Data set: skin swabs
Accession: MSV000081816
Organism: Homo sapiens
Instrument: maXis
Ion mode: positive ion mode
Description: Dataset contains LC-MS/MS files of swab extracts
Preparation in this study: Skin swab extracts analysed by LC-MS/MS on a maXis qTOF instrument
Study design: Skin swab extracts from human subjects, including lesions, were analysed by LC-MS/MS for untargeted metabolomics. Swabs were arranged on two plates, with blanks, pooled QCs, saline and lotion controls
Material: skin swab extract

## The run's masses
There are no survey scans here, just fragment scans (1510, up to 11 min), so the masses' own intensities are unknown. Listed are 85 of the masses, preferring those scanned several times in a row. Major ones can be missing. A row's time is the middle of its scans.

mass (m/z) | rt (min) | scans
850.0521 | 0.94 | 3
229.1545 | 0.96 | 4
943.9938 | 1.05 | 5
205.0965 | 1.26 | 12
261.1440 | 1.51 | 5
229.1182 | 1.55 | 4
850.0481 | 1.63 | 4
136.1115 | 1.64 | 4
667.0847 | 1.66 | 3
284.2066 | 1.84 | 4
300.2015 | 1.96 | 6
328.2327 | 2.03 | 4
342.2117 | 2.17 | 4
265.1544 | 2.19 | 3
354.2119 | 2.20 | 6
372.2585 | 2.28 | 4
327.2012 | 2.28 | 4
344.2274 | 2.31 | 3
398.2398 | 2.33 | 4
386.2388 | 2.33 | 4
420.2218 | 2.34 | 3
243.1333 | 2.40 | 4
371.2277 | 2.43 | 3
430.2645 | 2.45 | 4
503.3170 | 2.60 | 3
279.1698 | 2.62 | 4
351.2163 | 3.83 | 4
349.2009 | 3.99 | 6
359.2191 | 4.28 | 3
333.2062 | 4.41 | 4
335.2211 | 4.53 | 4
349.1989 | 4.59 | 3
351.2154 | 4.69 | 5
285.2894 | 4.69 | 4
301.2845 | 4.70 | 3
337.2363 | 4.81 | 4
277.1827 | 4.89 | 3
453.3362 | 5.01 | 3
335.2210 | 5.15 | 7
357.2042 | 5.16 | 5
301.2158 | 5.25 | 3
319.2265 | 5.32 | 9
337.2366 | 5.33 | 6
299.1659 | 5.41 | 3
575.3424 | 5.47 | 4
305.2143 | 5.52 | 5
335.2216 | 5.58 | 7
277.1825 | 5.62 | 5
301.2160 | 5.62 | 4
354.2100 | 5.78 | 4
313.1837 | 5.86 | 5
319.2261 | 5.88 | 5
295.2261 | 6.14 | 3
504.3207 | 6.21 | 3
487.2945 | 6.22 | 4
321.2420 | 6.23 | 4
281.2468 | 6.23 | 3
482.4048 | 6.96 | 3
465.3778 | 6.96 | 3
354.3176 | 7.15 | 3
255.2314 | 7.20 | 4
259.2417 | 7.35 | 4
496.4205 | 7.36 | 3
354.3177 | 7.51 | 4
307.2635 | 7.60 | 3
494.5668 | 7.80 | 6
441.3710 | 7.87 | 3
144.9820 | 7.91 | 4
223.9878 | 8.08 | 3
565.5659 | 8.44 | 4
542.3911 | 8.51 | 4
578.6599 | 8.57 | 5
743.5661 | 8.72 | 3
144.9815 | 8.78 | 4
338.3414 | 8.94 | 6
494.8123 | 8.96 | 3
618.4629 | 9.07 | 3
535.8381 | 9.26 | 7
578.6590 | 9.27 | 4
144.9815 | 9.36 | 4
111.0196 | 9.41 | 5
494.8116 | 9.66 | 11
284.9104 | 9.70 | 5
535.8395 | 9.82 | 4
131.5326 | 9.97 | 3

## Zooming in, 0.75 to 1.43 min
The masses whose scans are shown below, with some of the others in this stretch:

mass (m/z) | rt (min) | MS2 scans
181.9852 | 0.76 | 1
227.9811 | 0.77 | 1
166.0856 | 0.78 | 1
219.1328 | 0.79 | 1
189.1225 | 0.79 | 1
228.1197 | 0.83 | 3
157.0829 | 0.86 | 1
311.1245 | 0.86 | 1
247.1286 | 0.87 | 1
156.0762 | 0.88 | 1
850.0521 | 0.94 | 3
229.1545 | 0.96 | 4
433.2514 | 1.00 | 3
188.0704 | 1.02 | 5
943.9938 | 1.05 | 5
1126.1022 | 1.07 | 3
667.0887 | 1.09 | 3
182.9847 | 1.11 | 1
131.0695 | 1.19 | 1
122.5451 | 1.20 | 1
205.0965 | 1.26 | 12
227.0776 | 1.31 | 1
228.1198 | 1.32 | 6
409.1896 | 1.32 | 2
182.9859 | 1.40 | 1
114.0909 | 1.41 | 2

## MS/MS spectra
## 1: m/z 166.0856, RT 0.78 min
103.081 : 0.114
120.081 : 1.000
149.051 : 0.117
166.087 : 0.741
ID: Likely formula C9H11NO2 ([M+H]+, ion C9H12NO2+). (p = 0.95).
Peak assignments:
  166.087 = C9H12NO2+ (precursor)
  120.081 = C8H10N+ (CH2O2 lost)
Candidates for C9H11NO2 [M+H]+, with the chance of each:
  Phenylalanine, NC(Cc1ccccc1)C(=O)O: 34%
  other: 66%

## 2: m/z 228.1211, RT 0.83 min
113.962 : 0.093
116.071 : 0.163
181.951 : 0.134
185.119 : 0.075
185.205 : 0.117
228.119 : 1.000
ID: Composition C9H19NNaO4+; not identified further. This ion alone may not settle the call.

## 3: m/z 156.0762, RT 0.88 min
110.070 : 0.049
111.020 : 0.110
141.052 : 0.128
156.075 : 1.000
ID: Likely formula C6H9N3O2 ([M+H]+, ion C6H10N3O2+). (p = 0.92).
Peak assignments:
  156.075 = C6H10N3O2+ (precursor)
  111.020 = C4H3N2O2+ (C2H7N lost)
  110.070 = C5H8N3+ (CH2O2 lost)

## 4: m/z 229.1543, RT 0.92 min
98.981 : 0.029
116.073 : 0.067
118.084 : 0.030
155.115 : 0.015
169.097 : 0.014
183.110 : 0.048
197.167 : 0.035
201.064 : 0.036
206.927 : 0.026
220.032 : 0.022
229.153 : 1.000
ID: Composition C11H21N2O3+; not identified further. This scan alone may not settle the call.

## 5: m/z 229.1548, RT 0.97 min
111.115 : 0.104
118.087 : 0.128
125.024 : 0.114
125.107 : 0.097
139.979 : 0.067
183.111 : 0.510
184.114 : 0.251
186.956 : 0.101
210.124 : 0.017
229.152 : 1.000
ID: Likely formula C11H20N2O3 ([M+H]+, ion C11H21N2O3+). This scan alone may not settle the call. (p = 0.91).
Peak assignments:
  229.152 = C11H21N2O3+ (precursor)
  183.111 = C9H15N2O2+ (C2H6O lost)
  125.107 = C7H13N2+
  125.024 = C6H5O3+
  118.087 = C5H12NO2+
  111.115 = C8H15+

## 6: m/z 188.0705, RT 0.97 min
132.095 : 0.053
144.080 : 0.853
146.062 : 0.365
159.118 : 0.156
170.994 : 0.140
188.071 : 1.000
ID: Best ion formula, uncertain: C11H10NO2+. (p = 0.89).
Peak assignments:
  188.071 = C11H10NO2+ (precursor)
  144.080 = C10H10N+ (CO2 lost)

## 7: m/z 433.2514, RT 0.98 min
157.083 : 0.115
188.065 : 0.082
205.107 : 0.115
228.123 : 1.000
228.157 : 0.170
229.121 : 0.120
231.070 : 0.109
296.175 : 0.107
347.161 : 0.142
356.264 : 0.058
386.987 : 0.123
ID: Likely Dexpanthenol, CC(C)(CO)C(O)C(=O)NCCCO (C9H19NO4, [2M+Na]+). This ion alone may not settle the call. (p = 0.74).
Peak assignments:
  228.123 = C11H18NO4+
  205.107 = C9H17O5+
  157.083 = C6H14NaO3+

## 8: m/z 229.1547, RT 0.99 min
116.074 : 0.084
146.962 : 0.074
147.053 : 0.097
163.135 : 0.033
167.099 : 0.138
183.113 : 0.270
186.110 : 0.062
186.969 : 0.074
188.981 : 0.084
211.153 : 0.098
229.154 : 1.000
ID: Composition C11H21N2O3+; not identified further. This scan alone may not settle the call.

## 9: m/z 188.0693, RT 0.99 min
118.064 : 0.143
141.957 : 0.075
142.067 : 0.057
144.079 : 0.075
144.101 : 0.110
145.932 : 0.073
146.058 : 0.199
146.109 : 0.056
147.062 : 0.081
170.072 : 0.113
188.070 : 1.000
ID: Best ion formula, uncertain: C11H10NO2+.

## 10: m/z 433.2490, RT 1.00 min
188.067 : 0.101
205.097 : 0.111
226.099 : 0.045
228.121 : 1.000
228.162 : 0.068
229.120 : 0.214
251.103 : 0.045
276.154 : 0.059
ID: [2M+Na]+ of C9H19NO4; best candidate, uncertain: Dexpanthenol, CC(C)(CO)C(O)C(=O)NCCCO. This ion alone may not settle the call. (p = 0.70)

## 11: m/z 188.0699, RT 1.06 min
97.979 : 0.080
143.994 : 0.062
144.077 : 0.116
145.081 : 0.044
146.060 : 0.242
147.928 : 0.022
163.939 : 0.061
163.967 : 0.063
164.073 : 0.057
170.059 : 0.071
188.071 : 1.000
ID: Composition C11H10NO2+; not identified further.

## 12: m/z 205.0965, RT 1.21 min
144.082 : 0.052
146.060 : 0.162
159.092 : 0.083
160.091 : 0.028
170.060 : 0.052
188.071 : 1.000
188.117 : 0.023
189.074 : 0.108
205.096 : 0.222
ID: Likely Tryptophan, NC(Cc1c[nH]c2ccccc12)C(=O)O (C11H12N2O2, [M+H]+). (p = 0.83).
Peak assignments:
  205.096 = C11H13N2O2+ (precursor)
  188.071 = C11H10NO2+ (NH3 lost)
  170.060 = C11H8NO+ (H2O + NH3 lost)
  159.092 = C10H11N2+ tryptophan immonium
  146.060 = C9H8NO+ (C2H5NO lost)
  144.082 = C10H10N+ (CH3NO2 lost)
Candidates for C11H12N2O2 [M+H]+, with the chance of each:
  Tryptophan, NC(Cc1c[nH]c2ccccc12)C(=O)O: 83%
  other: 17%

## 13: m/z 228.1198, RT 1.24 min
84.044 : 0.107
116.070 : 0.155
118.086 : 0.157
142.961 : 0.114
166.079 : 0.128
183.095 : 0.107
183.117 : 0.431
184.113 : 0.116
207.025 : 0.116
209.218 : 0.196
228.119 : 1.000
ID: Best ion formula, uncertain: C9H19NNaO4+. This ion alone may not settle the call.

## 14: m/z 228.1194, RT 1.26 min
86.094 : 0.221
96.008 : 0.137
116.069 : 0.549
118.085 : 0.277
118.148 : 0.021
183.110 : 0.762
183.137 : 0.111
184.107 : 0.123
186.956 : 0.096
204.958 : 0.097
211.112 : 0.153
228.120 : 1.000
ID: Composition C9H19NNaO4+; not identified further. This ion alone may not settle the call.

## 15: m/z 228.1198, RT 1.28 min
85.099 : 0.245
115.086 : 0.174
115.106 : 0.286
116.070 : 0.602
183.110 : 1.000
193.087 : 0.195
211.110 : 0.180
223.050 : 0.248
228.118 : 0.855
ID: Composition C9H19NNaO4+; not identified further. This ion alone may not settle the call.

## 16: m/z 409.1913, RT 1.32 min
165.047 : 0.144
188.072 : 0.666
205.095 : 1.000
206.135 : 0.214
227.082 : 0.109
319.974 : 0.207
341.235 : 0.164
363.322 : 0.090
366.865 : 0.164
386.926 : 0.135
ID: Likely formula C22H24N4O4 ([M+H]+, ion C22H25N4O4+). This scan alone may not settle the call. (p = 0.74).
Peak assignments:
  227.082 = C13H11N2O2+
  188.072 = C11H10NO2+

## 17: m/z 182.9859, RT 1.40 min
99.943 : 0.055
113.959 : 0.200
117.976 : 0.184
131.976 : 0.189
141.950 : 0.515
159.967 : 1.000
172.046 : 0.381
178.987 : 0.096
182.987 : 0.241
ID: Likely inorganic or metal-containing ion. This scan alone may not settle the call. (p = 0.73)

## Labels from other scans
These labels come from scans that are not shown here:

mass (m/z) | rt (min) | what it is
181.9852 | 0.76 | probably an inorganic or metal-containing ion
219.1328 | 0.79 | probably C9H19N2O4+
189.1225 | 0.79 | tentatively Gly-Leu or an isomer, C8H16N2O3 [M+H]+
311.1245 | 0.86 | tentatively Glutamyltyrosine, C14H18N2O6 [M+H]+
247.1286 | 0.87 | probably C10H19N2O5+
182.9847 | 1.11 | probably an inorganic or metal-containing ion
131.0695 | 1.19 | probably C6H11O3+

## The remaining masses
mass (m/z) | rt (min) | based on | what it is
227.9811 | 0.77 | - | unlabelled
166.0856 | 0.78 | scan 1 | probably C9H11NO2 [M+H]+
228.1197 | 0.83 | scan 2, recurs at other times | probably C9H19NNaO4+ (perhaps background, or a peak's tail)
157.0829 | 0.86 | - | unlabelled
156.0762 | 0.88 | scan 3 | probably C6H9N3O2 [M+H]+
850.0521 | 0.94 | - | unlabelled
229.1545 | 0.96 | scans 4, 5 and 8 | probably C11H20N2O3 [M+H]+
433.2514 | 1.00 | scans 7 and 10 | likely Dexpanthenol, C9H19NO4 [2M+Na]+
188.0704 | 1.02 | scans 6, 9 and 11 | tentatively C11H10NO2+
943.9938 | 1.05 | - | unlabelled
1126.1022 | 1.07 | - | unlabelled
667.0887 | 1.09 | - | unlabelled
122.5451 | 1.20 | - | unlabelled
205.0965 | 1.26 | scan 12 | likely Tryptophan, C11H12N2O2 [M+H]+
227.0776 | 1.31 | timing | probably [M+Na]+ of the molecule that gives 205.0965 (likely Tryptophan)
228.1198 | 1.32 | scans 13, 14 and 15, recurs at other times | tentatively C9H19NNaO4+ (perhaps background, or a peak's tail)
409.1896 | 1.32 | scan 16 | probably C22H24N4O4 [M+H]+
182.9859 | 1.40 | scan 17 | probably an inorganic or metal-containing ion
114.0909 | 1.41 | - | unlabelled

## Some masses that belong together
- At 1.26 min, 2 masses probably come from one molecule, likely Tryptophan (C11H12N2O2): 205.0965 [M+H]+ and 227.0776 [M+Na]+.